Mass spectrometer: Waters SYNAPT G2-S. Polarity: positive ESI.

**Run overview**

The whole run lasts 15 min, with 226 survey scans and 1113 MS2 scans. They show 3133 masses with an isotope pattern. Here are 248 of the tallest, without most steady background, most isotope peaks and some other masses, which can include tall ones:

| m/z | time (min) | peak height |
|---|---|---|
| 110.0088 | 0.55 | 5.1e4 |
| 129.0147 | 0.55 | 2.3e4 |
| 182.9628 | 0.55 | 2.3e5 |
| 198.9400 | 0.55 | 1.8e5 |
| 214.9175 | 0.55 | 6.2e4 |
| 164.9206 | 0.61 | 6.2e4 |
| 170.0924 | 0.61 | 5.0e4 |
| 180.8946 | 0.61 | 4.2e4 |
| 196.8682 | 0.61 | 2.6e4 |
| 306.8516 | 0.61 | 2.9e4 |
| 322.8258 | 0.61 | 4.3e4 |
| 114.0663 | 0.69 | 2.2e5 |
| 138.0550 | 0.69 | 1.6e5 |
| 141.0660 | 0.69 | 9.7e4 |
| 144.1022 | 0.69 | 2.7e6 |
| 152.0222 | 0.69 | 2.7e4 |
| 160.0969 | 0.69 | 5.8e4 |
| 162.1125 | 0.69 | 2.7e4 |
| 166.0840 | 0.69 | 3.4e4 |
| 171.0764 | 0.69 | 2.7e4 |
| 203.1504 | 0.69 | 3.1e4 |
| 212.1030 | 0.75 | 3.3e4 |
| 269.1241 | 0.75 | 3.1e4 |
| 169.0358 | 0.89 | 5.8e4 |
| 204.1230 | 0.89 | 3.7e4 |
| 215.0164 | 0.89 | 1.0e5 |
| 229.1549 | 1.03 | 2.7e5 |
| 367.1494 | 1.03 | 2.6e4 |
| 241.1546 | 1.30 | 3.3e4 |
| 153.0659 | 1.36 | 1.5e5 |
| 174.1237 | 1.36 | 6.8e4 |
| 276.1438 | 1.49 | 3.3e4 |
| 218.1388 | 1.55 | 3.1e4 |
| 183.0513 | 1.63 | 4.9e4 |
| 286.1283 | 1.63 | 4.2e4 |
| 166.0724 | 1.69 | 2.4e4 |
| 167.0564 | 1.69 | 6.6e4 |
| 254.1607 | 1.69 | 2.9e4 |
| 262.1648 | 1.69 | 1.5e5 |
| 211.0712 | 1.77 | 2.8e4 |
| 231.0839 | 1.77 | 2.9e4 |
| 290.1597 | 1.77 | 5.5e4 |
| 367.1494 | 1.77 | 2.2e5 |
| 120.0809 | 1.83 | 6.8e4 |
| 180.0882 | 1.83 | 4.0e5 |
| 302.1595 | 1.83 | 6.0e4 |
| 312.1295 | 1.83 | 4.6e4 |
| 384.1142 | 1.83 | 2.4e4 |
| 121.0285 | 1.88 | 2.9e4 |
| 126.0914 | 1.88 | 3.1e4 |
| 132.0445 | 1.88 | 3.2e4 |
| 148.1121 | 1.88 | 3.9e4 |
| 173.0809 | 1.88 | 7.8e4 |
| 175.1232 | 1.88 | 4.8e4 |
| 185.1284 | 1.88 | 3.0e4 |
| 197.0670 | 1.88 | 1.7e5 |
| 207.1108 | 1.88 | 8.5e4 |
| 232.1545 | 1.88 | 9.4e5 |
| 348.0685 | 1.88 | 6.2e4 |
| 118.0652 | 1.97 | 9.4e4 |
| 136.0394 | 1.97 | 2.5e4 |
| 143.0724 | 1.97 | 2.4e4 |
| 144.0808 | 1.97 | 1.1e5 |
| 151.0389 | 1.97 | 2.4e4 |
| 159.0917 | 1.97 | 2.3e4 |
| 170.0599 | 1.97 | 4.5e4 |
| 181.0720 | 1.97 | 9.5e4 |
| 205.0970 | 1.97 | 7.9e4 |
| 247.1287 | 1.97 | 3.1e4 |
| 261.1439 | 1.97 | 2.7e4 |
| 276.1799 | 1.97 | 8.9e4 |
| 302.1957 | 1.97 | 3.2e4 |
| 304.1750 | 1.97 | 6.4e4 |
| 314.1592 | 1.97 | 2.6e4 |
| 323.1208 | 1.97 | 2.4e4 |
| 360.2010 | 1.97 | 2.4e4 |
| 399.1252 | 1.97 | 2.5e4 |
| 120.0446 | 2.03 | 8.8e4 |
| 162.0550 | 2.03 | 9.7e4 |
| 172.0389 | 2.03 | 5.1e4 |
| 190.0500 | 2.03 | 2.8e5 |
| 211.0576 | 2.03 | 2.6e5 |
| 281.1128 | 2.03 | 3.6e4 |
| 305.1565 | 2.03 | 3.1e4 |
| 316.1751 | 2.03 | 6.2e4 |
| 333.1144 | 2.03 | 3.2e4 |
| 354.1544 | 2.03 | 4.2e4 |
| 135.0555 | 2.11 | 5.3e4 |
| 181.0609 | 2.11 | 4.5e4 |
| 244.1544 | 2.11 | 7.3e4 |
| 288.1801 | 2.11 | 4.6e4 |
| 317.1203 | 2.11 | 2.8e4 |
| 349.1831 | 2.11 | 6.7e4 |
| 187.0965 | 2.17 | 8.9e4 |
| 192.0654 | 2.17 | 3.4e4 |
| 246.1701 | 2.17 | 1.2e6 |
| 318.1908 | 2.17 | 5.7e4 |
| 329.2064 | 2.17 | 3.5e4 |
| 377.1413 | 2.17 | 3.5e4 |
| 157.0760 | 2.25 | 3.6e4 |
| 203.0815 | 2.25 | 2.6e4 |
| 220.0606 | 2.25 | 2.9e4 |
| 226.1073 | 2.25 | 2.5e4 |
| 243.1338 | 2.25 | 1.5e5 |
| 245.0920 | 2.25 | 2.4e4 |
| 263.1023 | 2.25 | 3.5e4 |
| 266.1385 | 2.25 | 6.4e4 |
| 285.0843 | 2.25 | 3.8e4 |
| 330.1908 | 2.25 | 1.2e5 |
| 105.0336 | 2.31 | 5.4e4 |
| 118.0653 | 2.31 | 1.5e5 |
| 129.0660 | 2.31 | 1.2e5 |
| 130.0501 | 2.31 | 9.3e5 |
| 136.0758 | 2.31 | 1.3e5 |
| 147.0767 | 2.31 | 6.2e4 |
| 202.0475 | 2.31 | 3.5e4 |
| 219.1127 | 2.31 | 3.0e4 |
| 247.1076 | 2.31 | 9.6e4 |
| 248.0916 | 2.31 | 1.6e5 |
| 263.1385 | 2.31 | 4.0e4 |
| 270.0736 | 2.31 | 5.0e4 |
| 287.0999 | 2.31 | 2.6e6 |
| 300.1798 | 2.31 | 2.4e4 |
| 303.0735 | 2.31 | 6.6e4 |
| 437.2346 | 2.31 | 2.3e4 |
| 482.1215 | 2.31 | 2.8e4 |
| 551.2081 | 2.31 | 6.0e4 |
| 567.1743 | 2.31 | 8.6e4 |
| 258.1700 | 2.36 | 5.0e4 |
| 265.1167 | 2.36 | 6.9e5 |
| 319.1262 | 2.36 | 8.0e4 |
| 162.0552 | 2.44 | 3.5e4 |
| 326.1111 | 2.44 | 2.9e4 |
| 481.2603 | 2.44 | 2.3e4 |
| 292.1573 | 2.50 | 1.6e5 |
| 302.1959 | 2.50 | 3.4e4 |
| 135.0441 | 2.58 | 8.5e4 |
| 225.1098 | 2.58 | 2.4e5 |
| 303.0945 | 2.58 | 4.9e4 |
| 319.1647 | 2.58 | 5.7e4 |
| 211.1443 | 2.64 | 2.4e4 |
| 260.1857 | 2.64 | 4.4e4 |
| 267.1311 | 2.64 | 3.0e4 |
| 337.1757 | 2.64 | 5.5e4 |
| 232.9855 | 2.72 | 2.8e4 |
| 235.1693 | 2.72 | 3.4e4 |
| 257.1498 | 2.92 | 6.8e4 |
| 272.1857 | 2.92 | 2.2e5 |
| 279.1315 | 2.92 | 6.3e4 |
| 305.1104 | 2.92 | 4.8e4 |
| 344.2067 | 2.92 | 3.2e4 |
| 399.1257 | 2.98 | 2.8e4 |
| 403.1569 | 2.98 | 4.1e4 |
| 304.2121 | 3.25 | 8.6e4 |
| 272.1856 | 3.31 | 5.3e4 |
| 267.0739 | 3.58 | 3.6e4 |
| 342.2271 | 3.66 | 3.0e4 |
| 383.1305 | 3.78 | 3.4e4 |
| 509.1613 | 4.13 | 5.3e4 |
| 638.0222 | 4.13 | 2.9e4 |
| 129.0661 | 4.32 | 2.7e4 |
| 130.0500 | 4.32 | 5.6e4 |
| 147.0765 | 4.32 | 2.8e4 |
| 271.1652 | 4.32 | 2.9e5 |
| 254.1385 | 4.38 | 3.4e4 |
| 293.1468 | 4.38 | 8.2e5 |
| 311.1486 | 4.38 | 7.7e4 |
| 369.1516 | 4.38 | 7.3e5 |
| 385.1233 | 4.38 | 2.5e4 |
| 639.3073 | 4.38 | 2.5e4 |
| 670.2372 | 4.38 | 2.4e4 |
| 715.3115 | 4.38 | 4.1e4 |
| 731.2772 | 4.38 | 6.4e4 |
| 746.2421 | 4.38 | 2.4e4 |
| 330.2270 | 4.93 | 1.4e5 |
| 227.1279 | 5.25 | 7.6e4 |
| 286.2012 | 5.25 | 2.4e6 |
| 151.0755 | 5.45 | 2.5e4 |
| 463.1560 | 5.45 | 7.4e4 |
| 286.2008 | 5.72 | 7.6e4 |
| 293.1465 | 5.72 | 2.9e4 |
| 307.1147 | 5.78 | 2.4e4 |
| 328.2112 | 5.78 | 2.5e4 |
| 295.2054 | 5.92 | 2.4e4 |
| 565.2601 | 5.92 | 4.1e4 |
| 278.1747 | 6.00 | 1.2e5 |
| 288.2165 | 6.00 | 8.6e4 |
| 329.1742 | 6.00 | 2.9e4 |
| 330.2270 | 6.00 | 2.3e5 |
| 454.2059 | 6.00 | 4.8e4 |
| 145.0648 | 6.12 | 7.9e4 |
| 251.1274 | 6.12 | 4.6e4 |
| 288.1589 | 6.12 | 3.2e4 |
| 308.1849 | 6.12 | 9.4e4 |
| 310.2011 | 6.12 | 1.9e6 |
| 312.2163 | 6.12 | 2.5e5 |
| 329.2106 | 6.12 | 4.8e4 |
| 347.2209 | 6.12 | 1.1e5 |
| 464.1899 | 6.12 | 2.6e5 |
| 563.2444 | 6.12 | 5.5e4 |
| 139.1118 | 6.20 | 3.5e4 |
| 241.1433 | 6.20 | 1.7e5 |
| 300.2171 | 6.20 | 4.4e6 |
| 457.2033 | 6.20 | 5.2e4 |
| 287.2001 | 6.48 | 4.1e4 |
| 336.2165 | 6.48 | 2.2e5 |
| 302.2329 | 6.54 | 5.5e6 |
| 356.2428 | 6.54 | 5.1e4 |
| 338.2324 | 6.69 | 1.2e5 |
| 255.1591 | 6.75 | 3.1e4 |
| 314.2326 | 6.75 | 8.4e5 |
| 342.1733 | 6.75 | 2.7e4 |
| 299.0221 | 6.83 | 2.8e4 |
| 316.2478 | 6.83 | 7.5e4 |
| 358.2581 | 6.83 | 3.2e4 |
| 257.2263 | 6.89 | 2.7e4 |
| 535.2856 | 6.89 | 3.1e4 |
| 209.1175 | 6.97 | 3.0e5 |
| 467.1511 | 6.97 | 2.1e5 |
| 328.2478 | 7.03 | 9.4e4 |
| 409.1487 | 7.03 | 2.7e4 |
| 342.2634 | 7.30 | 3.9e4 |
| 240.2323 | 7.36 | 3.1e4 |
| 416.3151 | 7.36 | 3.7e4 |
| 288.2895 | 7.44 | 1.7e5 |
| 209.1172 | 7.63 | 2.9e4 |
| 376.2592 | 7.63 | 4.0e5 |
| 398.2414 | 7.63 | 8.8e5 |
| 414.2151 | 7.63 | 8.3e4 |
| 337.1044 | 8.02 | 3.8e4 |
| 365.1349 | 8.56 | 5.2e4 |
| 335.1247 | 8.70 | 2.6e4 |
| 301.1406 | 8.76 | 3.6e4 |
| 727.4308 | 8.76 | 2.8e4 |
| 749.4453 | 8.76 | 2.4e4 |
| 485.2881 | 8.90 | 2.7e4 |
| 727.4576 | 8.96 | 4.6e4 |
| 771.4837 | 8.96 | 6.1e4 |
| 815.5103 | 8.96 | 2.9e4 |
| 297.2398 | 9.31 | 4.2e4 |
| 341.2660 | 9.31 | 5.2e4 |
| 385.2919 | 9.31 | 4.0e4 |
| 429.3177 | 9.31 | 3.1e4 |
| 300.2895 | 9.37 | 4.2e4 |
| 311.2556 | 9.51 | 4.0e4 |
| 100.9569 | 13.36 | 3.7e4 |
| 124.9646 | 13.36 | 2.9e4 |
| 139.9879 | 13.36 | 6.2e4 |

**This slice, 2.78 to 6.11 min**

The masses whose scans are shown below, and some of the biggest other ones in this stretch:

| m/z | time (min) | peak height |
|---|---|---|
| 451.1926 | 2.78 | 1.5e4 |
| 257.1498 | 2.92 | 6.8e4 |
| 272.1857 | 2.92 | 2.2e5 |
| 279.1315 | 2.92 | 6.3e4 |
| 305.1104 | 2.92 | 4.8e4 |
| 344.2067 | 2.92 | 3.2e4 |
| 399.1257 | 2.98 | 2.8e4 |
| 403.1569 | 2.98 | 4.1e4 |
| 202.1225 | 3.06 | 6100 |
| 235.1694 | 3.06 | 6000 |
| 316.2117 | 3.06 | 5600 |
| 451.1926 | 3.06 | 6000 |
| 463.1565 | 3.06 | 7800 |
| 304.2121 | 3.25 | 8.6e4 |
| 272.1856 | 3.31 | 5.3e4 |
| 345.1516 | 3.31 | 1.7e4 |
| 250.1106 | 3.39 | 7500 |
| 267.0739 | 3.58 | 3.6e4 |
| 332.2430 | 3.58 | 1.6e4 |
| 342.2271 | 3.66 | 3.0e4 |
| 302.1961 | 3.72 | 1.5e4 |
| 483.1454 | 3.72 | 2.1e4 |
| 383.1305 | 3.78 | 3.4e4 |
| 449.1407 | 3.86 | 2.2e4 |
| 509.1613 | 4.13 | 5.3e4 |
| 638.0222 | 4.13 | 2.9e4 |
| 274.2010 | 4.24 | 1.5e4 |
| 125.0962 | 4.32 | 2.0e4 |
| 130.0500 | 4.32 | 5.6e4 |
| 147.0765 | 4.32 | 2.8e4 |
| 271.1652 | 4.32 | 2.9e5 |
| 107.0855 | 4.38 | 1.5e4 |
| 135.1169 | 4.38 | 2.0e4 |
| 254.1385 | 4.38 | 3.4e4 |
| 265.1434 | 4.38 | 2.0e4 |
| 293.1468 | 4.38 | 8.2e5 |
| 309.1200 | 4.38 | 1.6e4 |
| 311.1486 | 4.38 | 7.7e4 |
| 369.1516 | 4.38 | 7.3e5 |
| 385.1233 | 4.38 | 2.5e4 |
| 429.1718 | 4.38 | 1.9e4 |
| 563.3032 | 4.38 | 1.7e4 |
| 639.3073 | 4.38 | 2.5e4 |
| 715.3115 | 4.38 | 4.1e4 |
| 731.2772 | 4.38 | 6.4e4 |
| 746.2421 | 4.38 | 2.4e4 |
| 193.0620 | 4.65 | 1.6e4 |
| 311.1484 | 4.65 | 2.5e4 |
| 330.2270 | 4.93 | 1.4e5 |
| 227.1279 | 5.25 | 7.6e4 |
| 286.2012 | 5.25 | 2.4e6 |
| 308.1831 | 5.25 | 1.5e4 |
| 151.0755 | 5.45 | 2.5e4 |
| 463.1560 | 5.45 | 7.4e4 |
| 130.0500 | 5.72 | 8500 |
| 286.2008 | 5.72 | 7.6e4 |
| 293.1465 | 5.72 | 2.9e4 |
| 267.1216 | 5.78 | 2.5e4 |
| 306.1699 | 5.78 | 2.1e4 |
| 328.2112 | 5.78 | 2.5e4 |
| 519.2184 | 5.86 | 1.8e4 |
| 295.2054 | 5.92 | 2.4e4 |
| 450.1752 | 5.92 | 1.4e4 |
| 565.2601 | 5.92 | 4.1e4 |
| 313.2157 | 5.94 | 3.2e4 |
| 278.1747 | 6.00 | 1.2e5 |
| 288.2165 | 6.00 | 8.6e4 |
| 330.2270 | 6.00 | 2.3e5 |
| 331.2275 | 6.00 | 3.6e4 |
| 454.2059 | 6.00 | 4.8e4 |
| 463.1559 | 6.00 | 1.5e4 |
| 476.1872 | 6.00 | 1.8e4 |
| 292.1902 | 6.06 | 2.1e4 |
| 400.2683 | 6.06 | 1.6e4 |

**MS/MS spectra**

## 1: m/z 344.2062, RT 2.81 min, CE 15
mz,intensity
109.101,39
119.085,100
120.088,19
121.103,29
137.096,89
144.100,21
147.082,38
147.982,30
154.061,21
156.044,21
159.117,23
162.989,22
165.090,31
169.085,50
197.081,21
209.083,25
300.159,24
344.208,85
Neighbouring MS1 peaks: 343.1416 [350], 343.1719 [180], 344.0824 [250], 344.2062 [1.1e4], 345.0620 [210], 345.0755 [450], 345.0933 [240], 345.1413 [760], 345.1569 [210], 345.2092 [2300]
A weak lead: CAR 10:2;O2, C17H29NO6, [M+H]+. A better scan would help confirm this.
Peaks:
  109.101: C8H13+
  119.085: C9H11+
  121.103: C9H13+
  137.096: C9H13O+
  156.044: C10H6NO+
  159.117: C12H15+
  165.090: C10H13O2+ (loss of C7H17NO4)
  169.085: C9H13O3+ (loss of C8H17NO3)
  197.081: C10H13O4+ (loss of C7H17NO2)
  344.208: precursor

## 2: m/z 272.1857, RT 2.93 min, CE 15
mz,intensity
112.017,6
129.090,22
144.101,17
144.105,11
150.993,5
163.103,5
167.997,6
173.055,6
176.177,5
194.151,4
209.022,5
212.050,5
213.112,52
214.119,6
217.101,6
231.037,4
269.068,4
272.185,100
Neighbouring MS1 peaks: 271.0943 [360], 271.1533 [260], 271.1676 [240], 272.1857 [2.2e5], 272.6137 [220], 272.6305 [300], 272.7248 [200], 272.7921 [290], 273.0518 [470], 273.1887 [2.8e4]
A weak lead: CAR 7:0;O, C14H27NO5, [M+H-H2O]+.
Peaks:
  129.090: C7H13O2+ (loss of C7H13NO2)
  144.101: C7H14NO2+ (loss of C7H12O2)
  213.112: C11H17O4+ (loss of C3H9N)
  272.185: precursor

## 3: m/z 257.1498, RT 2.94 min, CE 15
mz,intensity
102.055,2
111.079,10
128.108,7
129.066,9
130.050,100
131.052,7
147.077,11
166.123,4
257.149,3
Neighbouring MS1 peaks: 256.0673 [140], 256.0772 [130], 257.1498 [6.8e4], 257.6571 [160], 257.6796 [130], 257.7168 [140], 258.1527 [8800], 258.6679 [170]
C12H21N2O4+; most likely C12H20N2O4 as [M+H]+. No structure assigned. Likely class: Carboxylic acids and derivatives.
Chance of each structure for C12H20N2O4 [M+H]+:
  C=CCCCCC(=O)NC(CCC(N)=O)C(=O)O (in silico), p=8%
  N(2)-[(2E)-3-methylhex-2-enoyl]-glutamine, CCCC(C)=CC(=O)NC(CCC(N)=O)C(=O)O, p=3%
  not listed, p=89%
Peaks:
  111.079: C7H11O+ (loss of C5H10N2O3)
  128.108: C7H14NO+ (loss of C5H7NO3)
  129.066: C5H9N2O2+ (loss of C7H12O2)
  130.050: C5H8NO3+ (loss of C7H13NO)
  147.077: C5H11N2O3+ (loss of C7H10O)
  257.149: precursor

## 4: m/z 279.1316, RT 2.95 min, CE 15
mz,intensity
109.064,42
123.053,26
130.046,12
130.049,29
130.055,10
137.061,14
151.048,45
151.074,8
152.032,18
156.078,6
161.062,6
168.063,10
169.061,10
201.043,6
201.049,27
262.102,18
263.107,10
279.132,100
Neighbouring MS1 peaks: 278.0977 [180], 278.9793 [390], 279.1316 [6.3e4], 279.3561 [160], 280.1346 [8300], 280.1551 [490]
Comes out with scan 3, and together they fit one molecule, C12H20N2O4, as [M+H]+ there and [M+Na]+ here. That would make the ion C12H20N2NaO4+.
Peaks:
  109.064: C7H9O+ (loss of C5H11N2NaO3)
  123.053: C4H8N2NaO+ (loss of C8H12O3)
  130.049: C5H8NO3+ (loss of C7H12NNaO)
  137.061: C8H9O2+ (loss of C4H11N2NaO2)
  151.048: C5H8N2NaO2+ (loss of C7H12O2)
  152.032: C5H7NNaO3+ (loss of C7H13NO)
  156.078: C9H11NNa+ (loss of C3H9NO4)
  168.063: C6H11NNaO3+ (loss of C6H9NO)
  169.061: C7H9N2O3+ (loss of C5H11NaO)
  279.132: precursor

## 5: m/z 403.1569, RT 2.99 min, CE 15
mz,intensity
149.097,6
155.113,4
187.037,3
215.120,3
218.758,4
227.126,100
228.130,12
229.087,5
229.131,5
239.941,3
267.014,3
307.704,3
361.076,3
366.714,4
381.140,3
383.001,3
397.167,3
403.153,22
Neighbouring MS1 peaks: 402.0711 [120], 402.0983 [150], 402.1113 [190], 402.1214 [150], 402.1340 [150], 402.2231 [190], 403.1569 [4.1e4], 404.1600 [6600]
Best ion formula, uncertain: C16H28NaO10+.
Peaks:
  149.097: C10H13O+
  227.126: C10H20NaO4+ (loss of C6H8O6)
  229.087: C14H13O3+
  403.153: precursor

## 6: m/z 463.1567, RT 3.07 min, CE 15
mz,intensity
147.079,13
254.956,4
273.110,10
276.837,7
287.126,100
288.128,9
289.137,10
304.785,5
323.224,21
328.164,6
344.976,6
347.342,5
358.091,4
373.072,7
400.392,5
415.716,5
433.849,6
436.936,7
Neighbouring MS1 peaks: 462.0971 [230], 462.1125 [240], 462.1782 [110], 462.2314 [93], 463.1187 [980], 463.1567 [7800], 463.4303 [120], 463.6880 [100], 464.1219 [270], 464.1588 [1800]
Best ion formula, uncertain: C21H28NaO10+.
Peaks:
  273.110: C14H18NaO4+ (loss of C7H10O6)
  287.126: C15H20NaO4+ (loss of C6H8O6)

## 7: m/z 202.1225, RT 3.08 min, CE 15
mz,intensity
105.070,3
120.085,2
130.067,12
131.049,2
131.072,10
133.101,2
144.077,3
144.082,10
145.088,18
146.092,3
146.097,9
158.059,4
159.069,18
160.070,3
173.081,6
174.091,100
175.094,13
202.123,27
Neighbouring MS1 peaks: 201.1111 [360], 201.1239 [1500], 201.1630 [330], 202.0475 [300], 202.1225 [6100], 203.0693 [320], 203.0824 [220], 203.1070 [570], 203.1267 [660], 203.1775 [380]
[M+H]+ of C13H15NO; best candidate, uncertain: 6-ethoxy-2,4-dimethylquinoline, CCOc1ccc2nc(C)cc(C)c2c1.
Chance of each structure for C13H15NO [M+H]+:
  6-ethoxy-2,4-dimethylquinoline, CCOc1ccc2nc(C)cc(C)c2c1, p=65%
  not listed, p=35%
Peaks:
  144.082: C10H10N+ (loss of C3H6O)
  146.097: C10H12N+ (loss of C3H4O)
  174.091: C11H12NO+ (loss of C2H4)
  202.123: precursor

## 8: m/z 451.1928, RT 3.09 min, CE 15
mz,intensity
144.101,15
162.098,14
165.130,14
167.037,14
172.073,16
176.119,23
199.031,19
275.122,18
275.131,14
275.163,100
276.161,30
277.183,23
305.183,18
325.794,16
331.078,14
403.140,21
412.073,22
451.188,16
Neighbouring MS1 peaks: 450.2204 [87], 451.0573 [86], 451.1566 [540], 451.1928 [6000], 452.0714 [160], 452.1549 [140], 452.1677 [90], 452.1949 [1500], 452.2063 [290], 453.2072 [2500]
Best ion formula, uncertain: C21H32NaO9+. The call may need more than this one scan.

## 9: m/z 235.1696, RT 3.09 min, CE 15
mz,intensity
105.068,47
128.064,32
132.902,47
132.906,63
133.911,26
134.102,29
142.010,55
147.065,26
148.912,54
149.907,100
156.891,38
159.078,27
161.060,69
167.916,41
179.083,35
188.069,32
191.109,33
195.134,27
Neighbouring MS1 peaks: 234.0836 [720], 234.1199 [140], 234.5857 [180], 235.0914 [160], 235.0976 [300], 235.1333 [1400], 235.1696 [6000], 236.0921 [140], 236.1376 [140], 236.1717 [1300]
Best ion formula, uncertain: C15H23O2+. A better scan would help confirm this. Some main peaks are unassigned, so the spectrum may be mixed.

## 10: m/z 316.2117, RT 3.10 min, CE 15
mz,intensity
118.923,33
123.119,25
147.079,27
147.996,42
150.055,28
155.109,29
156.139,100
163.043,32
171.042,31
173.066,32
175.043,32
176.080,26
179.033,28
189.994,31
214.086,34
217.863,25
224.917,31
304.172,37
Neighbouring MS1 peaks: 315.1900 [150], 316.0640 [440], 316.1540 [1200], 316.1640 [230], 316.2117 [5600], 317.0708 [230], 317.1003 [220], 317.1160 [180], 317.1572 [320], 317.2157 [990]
Best ion formula, uncertain: C16H30NO5+. A better scan would help confirm this. Some main peaks are unassigned, so the spectrum may be mixed.

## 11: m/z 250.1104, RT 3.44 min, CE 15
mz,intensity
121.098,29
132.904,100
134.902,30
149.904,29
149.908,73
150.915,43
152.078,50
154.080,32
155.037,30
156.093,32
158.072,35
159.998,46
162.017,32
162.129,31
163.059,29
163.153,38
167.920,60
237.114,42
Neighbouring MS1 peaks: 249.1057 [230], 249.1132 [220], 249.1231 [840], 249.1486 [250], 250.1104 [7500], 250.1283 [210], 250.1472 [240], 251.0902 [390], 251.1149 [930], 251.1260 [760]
Fragments with one fitting formula: 162.129 C11H16N+. No confident formula. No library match.

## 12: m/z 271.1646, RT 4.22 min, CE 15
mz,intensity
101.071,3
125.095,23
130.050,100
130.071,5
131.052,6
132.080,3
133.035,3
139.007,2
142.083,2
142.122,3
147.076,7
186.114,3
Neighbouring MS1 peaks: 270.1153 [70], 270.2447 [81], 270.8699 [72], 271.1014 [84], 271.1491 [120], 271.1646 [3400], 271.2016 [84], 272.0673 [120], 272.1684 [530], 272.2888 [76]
C13H23N2O4+; most likely C13H22N2O4 as [M+H]+. No structure assigned. Likely class: Carboxylic acids and derivatives.
Peaks:
  125.095: C8H13O+ (loss of C5H10N2O3)
  130.050: C5H8NO3+ (loss of C8H15NO)
  147.076: C5H11N2O3+ (loss of C8H12O)

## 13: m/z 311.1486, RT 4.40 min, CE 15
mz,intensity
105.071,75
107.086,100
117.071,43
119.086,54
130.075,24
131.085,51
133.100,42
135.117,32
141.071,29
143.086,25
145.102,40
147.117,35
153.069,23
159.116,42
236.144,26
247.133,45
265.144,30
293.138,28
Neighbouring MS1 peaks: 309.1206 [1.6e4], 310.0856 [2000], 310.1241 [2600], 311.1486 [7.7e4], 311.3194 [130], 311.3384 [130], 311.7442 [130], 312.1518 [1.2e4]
C16H23O6+; most likely C16H22O6 as [M+H]+. No structure assigned.
Peaks:
  105.071: C8H9+
  107.086: C8H11+
  117.071: C9H9+ (loss of C7H14O6)
  119.086: C9H11+ (loss of C7H12O6)
  131.085: C10H11+ (loss of C6H12O6)
  133.100: C10H13+ (loss of C6H10O6)
  135.117: C10H15+ (loss of C6H8O6)
  141.071: C11H9+
  143.086: C11H11+ (loss of C5H12O6)
  145.102: C11H13+ (loss of C5H10O6)
  147.117: C11H15+ (loss of C5H8O6)
  153.069: C12H9+
  159.116: C12H15+ (loss of C4H8O6)
  247.133: C15H19O3+ (loss of CH2O2 + H2O)
  265.144: C15H21O4+ (loss of CH2O2)
  293.138: C16H21O5+ (loss of H2O)

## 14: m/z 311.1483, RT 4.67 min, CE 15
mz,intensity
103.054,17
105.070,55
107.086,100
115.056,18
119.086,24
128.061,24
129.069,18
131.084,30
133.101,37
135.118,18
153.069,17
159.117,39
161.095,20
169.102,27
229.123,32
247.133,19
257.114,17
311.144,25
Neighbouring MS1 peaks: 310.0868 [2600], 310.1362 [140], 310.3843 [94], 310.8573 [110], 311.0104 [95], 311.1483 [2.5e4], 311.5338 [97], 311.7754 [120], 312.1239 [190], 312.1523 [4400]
Best ion formula, uncertain: C16H23O6+.
Peaks:
  103.054: C8H7+
  105.070: C8H9+
  107.086: C8H11+
  119.086: C9H11+ (loss of C7H12O6)
  129.069: C10H9+ (loss of C6H14O6)
  131.084: C10H11+ (loss of C6H12O6)
  133.101: C10H13+ (loss of C6H10O6)
  135.118: C10H15+ (loss of C6H8O6)
  153.069: C12H9+
  159.117: C12H15+ (loss of C4H8O6)
  161.095: C11H13O+ (loss of C5H10O5)
  169.102: C13H13+
  229.123: C15H17O2+
  247.133: C15H19O3+ (loss of CH2O2 + H2O)

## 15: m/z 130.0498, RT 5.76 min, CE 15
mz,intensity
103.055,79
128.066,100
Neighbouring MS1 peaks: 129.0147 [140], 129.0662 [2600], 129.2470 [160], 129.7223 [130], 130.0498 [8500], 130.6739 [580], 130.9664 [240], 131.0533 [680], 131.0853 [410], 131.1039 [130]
Best ion formula, uncertain: C5H8NO3+. A better scan would help confirm this. Some main peaks are unassigned, so the spectrum may be mixed.

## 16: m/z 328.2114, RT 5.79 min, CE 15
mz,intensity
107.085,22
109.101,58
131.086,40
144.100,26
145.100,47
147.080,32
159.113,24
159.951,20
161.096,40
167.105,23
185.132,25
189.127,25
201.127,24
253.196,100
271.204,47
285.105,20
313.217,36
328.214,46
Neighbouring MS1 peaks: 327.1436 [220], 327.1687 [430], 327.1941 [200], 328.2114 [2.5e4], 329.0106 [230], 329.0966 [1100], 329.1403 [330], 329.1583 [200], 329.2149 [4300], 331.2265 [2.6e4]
Best ion formula, uncertain: C17H30NO5+. This ion alone may not settle the call. Some main peaks are unassigned, so the spectrum may be mixed.

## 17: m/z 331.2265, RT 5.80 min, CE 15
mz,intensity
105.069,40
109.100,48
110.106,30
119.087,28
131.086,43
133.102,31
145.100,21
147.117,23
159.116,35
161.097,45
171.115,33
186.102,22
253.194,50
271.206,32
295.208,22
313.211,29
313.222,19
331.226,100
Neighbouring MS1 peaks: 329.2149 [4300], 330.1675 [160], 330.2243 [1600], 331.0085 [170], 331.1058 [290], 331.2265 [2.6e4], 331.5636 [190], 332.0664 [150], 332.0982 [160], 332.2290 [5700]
Ion formula C21H31O3+; adduct and structure open.
Chance of each structure for C21H30O3 [M+H]+:
  Dehydroepiandrosterone acetate, CC(=O)OC1CCC2(C)C(=CCC3C4CCC(=O)C4(C)CCC32)C1, p=16%
  COC(=O)C1(C)CCCC2(C)C3CC4C(=O)CC3(C=C4C)CCC12, p=6%
  CC(=O)C1(O)CCC2C3=CCC4CC(=O)CCC4(C)C3CCC21C, p=5%
  not listed, p=73%
Peaks:
  109.100: C8H13+
  131.086: C10H11+
  133.102: C10H13+ (loss of C11H18O3)
  145.100: C11H13+ (loss of C10H18O3)
  147.117: C11H15+ (loss of C10H16O3)
  159.116: C12H15+ (loss of C9H16O3)
  161.097: C11H13O+ (loss of C10H18O2)
  253.194: C19H25+ (loss of C2H6O3)
  271.206: C19H27O+ (loss of C2H4O2)
  295.208: C21H27O+ (loss of 2 H2O)
  331.226: precursor

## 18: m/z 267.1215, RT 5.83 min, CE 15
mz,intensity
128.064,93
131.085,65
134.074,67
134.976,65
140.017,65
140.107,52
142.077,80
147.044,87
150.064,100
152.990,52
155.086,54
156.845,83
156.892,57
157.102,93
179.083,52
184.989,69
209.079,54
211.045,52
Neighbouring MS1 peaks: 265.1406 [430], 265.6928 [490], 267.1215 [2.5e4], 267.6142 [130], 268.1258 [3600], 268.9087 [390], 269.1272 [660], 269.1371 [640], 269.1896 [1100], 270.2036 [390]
Best ion formula, uncertain: C14H19O5+. A better scan would help confirm this. Some main peaks are unassigned, so the spectrum may be mixed.

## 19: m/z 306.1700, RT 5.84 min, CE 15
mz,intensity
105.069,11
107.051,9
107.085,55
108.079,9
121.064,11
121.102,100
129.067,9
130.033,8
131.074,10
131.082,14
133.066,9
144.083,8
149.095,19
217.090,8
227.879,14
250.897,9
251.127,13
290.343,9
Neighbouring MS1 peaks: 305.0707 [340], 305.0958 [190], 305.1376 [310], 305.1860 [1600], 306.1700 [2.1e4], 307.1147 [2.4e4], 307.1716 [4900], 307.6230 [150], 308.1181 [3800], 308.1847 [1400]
Best ion formula, uncertain: C17H24NO4+.
Peaks:
  105.069: C8H9+
  107.085: C8H11+ (loss of C9H13NO4)
  121.064: C8H9O+ (loss of C9H15NO3)
  121.102: C9H13+ (loss of C8H11NO4)
  133.066: C9H9O+ (loss of C8H15NO3)
  149.095: C10H13O+ (loss of C7H11NO3)
  251.127: C14H19O4+ (loss of C3H5N)

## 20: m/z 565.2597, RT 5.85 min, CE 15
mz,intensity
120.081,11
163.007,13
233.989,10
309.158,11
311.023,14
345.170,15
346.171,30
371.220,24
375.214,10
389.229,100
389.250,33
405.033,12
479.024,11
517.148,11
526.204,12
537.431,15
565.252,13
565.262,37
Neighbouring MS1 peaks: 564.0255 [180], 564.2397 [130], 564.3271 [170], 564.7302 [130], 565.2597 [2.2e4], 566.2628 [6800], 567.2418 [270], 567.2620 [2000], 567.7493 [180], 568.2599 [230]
Mass differences fit C6H8O6 to 389.229. Fragments with one fitting formula: 120.081 C8H10N+. No confident formula. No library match.

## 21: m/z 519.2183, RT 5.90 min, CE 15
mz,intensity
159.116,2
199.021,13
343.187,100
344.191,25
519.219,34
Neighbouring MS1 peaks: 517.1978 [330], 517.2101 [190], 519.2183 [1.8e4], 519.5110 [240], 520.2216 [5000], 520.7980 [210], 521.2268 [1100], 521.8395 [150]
C25H36NaO10+; most likely C25H36O10 as [M+Na]+. No structure assigned.
Peaks:
  199.021: C6H8NaO6+
  343.187: C19H28NaO4+ (loss of C6H8O6)
  519.219: precursor

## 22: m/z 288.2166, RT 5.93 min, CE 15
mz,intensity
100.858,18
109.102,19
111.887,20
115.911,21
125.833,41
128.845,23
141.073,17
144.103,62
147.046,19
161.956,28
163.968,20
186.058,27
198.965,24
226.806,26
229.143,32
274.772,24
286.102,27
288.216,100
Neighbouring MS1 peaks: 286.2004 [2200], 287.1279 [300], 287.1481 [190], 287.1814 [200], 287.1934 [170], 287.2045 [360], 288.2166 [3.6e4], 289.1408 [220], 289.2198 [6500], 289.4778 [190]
Best ion formula, uncertain: C15H30NO4+. Some main peaks are unassigned, so the spectrum may be mixed.

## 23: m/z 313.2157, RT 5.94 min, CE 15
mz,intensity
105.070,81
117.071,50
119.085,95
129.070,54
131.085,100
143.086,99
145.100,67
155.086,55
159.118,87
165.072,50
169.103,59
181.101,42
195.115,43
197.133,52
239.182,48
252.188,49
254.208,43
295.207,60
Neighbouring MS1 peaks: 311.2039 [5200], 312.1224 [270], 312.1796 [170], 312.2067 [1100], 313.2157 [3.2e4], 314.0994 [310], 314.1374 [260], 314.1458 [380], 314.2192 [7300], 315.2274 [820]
Ion formula C21H29O2+; adduct and structure open.
Peaks:
  105.070: C8H9+
  117.071: C9H9+ (loss of C12H20O2)
  119.085: C9H11+ (loss of C12H18O2)
  129.070: C10H9+ (loss of C11H20O2)
  131.085: C10H11+ (loss of C11H18O2)
  143.086: C11H11+ (loss of C10H18O2)
  145.100: C11H13+ (loss of C10H16O2)
  155.086: C12H11+ (loss of C9H18O2)
  159.118: C12H15+ (loss of C9H14O2)
  181.101: C14H13+ (loss of C7H16O2)
  197.133: C15H17+ (loss of C6H12O2)
  239.182: C18H23+ (loss of C3H6O2)
  295.207: C21H27O+ (loss of H2O)

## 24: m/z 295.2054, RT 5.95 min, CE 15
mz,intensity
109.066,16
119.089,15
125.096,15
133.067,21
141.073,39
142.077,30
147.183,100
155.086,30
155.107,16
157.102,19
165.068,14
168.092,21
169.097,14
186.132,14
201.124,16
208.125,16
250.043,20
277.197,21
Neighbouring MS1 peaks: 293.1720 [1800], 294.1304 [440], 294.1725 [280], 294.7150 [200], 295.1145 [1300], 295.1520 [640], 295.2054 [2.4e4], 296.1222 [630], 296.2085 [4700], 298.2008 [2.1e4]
Mass differences fit H2O to 277.197. Fragments with one fitting formula: 157.102 C12H13+, 155.086 C12H11+, 109.066 C7H9O+. No confident formula. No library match.

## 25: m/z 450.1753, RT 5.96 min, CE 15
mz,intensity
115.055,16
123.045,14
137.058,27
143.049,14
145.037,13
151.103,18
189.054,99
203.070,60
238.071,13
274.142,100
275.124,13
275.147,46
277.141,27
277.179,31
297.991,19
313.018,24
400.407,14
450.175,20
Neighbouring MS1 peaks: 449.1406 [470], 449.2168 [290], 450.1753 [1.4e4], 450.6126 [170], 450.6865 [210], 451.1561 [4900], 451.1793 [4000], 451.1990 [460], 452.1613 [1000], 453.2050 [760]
Best ion formula, uncertain: C22H28NO9+.
Chance of each structure for C22H27NO9 [M+H]+:
  O=C(O)C1OC(Oc2cc(C=CC=CC(=O)N3CCCCC3)ccc2O)C(O)C(O)C1O, p=14%
  not listed, p=86%
Peaks:
  115.055: C9H7+
  123.045: C7H7O2+
  143.049: C10H7O+
  189.054: C11H9O3+
  203.070: C12H11O3+
  238.071: C11H12NO5+
  274.142: C16H20NO3+ (loss of C6H8O6)
  277.179: C17H25O3+ (loss of C5H3NO6)
  450.175: precursor

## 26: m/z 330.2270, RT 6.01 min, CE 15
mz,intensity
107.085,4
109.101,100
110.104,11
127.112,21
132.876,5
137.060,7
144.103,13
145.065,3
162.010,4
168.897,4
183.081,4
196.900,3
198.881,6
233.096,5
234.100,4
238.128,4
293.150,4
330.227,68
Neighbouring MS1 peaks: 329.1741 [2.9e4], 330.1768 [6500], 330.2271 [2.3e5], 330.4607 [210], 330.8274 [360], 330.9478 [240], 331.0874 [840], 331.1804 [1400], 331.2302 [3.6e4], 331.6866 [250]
Best ion formula, uncertain: C17H32NO5+.
Peaks:
  109.101: C8H13+
  127.112: C8H15O+
  137.060: C8H9O2+
  144.103: C7H14NO2+ (loss of C10H18O3)
  330.227: precursor

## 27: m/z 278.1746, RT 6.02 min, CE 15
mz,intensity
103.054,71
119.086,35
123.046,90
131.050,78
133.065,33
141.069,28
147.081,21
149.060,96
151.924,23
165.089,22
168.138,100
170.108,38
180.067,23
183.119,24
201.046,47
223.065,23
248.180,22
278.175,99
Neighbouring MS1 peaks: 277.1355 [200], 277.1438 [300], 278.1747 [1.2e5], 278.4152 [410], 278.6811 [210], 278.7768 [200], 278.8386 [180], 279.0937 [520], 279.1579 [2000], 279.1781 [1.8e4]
Ion formula C16H24NO3+; adduct and structure open.

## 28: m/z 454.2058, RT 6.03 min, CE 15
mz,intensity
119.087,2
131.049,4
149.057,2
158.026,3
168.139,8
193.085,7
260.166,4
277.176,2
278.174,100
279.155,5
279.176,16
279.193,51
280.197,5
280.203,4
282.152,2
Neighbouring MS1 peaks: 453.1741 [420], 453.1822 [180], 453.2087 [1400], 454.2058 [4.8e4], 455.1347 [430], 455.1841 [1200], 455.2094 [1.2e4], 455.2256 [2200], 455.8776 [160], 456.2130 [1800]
C22H32NO9+; most likely C22H31NO9 as [M+H]+. No structure assigned. Likely class: Organooxygen compounds.
Chance of each structure for C22H31NO9 [M+H]+:
  O=C(O)C1OC(Oc2cc(CCCCC(=O)N3CCCCC3)ccc2O)C(O)C(O)C1O (in silico), p=10%
  O=C(O)C1OC(Oc2ccc(CCCCC(=O)N3CCCCC3)cc2O)C(O)C(O)C1O (in silico), p=7%
  not listed, p=83%
Peaks:
  131.049: C9H7O+
  168.139: C10H18NO+
  193.085: C11H13O3+
  260.166: C16H22NO2+ (loss of C6H10O7)
  278.174: C16H24NO3+ (loss of C6H8O6)
  279.193: C17H27O3+ (loss of C5H5NO6)

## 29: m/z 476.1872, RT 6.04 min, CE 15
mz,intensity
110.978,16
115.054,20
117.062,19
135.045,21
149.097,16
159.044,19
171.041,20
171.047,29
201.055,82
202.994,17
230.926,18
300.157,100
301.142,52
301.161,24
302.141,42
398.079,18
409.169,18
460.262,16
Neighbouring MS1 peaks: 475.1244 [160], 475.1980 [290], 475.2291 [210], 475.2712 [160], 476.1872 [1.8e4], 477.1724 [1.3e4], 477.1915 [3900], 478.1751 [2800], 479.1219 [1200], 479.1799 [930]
Comes out with scan 28, and together they fit one molecule, C22H31NO9, as [M+H]+ there and [M+Na]+ here. The ion is then C22H31NNaO9+.
Peaks:
  115.054: C9H7+
  135.045: C8H7O2+
  149.097: C10H13O+
  159.044: C10H7O2+
  171.041: C9H8NaO2+
  201.055: C12H9O3+
  300.157: C16H23NNaO3+ (loss of C6H8O6)
  302.141: C17H20NO4+ (loss of C5H11NaO5)

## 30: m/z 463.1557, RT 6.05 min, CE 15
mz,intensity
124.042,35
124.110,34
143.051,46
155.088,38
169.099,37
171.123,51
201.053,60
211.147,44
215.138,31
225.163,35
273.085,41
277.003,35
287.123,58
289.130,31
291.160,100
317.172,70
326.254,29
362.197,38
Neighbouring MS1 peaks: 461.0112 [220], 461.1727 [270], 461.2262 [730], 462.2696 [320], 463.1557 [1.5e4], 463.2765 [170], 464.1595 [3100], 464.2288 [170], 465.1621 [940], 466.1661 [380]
C21H28NaO10+; most likely C21H28O10 as [M+Na]+. No structure assigned. A better scan would help confirm this.
Chance of each structure for C21H28O10 [M+Na]+:
  gamma-CEHC glucuronide, Cc1c(OC2OC(C(=O)O)C(O)C(O)C2O)cc2c(c1C)OC(C)(CCC(=O)O)CC2, p=40%
  not listed, p=60%
Peaks:
  287.123: C15H20NaO4+ (loss of C6H8O6)
  289.130: C13H21O7+ (loss of C8H7NaO3)
  291.160: C17H23O4+ (loss of C4H5NaO6)
  317.172: C17H26NaO4+ (loss of C4H2O6)

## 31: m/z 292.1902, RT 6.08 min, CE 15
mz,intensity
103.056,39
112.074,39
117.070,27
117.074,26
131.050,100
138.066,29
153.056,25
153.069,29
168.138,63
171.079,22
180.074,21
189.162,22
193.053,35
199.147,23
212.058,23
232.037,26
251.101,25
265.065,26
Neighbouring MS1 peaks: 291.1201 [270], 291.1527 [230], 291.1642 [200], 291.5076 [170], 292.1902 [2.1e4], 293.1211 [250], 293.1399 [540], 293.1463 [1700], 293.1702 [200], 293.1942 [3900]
Best ion formula, uncertain: C17H26NO3+. Some main peaks are unassigned, so the spectrum may be mixed.

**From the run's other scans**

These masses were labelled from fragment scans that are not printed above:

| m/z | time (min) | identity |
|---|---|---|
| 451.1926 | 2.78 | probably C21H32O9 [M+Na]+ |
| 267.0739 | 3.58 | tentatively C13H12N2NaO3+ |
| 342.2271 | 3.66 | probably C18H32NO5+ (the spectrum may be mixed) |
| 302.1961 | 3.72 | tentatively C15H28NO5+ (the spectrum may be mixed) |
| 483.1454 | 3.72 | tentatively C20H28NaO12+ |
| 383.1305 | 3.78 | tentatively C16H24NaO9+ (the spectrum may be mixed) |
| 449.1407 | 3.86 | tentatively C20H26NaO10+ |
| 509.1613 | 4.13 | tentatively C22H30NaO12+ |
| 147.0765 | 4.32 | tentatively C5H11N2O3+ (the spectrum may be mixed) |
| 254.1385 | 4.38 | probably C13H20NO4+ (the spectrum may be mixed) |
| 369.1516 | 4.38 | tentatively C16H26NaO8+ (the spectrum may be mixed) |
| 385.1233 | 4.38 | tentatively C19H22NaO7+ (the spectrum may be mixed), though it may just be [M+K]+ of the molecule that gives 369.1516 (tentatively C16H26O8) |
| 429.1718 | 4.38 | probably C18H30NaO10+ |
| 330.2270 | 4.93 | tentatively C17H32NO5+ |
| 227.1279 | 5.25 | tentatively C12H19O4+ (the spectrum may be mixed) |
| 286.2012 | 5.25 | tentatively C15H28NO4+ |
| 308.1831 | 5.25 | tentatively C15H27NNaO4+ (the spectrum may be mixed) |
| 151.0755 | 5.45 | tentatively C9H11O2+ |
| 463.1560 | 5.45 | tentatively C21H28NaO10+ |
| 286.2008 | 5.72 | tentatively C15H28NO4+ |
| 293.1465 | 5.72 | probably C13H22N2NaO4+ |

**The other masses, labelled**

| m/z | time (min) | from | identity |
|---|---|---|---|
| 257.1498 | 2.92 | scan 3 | probably C12H20N2O4 [M+H]+ |
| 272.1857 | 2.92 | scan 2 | tentatively CAR 7:0;O, C14H27NO5 [M+H-H2O]+ |
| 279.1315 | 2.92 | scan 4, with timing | probably [M+Na]+ of the molecule that gives 257.1498 (C12H20N2O4) |
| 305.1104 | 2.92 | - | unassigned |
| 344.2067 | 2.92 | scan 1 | tentatively CAR 10:2;O2, C17H29NO6 [M+H]+ |
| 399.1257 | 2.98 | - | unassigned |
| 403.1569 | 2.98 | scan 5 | tentatively C16H28NaO10+ |
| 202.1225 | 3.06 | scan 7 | tentatively 6-ethoxy-2,4-dimethylquinoline, C13H15NO [M+H]+ |
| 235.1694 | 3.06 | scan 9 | tentatively C15H23O2+ (the spectrum may be mixed) |
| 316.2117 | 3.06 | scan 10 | tentatively C16H30NO5+ (the spectrum may be mixed) |
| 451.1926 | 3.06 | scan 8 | tentatively C21H32NaO9+ |
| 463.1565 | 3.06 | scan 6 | tentatively C21H28NaO10+ |
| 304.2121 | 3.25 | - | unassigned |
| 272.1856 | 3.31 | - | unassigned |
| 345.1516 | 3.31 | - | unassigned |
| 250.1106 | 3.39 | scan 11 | unassigned |
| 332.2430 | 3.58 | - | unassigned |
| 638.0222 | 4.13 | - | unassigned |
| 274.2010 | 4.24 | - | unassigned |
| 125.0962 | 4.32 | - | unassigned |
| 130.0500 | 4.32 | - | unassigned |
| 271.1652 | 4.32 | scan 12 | probably C13H22N2O4 [M+H]+ |
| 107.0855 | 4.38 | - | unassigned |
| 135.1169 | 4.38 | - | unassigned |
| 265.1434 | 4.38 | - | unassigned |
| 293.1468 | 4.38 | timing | probably [M+Na]+ of the molecule that gives 271.1652 (C13H22N2O4) |
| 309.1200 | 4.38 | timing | probably [M+K]+ of the molecule that gives 271.1652 (C13H22N2O4) |
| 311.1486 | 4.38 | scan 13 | probably C16H22O6 [M+H]+ |
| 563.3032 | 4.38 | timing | probably [2M+Na]+ of the molecule that gives 271.1652 (C13H22N2O4) |
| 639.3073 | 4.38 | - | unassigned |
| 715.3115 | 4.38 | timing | probably [2M+Na]+ of the molecule that gives 369.1516 (tentatively C16H26O8) |
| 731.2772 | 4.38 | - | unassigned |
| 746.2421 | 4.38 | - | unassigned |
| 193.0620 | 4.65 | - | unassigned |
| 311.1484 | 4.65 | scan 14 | tentatively C16H23O6+ |
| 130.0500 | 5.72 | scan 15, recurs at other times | tentatively C5H8NO3+ (the spectrum may be mixed) (perhaps background, or a peak's tail) |
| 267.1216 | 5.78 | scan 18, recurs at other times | tentatively C14H19O5+ (the spectrum may be mixed) (perhaps background, or a peak's tail) |
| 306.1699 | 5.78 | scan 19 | tentatively C17H24NO4+ |
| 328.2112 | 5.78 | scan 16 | tentatively C17H30NO5+ (the spectrum may be mixed) |
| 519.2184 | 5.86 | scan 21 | probably C25H36O10 [M+Na]+ |
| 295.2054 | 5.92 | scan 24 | unassigned |
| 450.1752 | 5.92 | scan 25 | tentatively C22H28NO9+ |
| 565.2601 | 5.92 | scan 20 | unassigned |
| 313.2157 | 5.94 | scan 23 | C21H29O2+ |
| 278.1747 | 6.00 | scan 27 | probably C16H24NO3+ |
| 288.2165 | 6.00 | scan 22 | tentatively C15H30NO4+ (the spectrum may be mixed) |
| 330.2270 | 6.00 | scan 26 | tentatively C17H32NO5+ |
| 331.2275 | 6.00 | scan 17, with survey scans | probably an isotope peak of 330.2270, and not the ion that its scan alone suggests |
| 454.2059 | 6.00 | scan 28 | probably C22H31NO9 [M+H]+ |
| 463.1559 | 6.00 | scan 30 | probably C21H28O10 [M+Na]+ |
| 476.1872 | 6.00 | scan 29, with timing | probably [M+Na]+ of the molecule that gives 454.2059 (C22H31NO9) |
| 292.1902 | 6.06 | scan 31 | tentatively C17H26NO3+ (the spectrum may be mixed) |
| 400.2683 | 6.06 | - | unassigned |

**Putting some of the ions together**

- At 2.92 min, 2 masses probably come from one molecule, C12H20N2O4: 257.1498 [M+H]+ and 279.1315 [M+Na]+.
- At 4.32 min, 4 masses probably come from one molecule, C13H22N2O4: 271.1652 [M+H]+, 293.1468 [M+Na]+, 309.1200 [M+K]+ and 563.3032 [2M+Na]+.
- At 4.38 min, 2 masses probably come from one molecule, C16H26O8: 369.1516 [M+Na]+ and 715.3115 [2M+Na]+.
- At 6.00 min, 2 masses probably come from one molecule, C22H31NO9: 454.2059 [M+H]+ and 476.1872 [M+Na]+.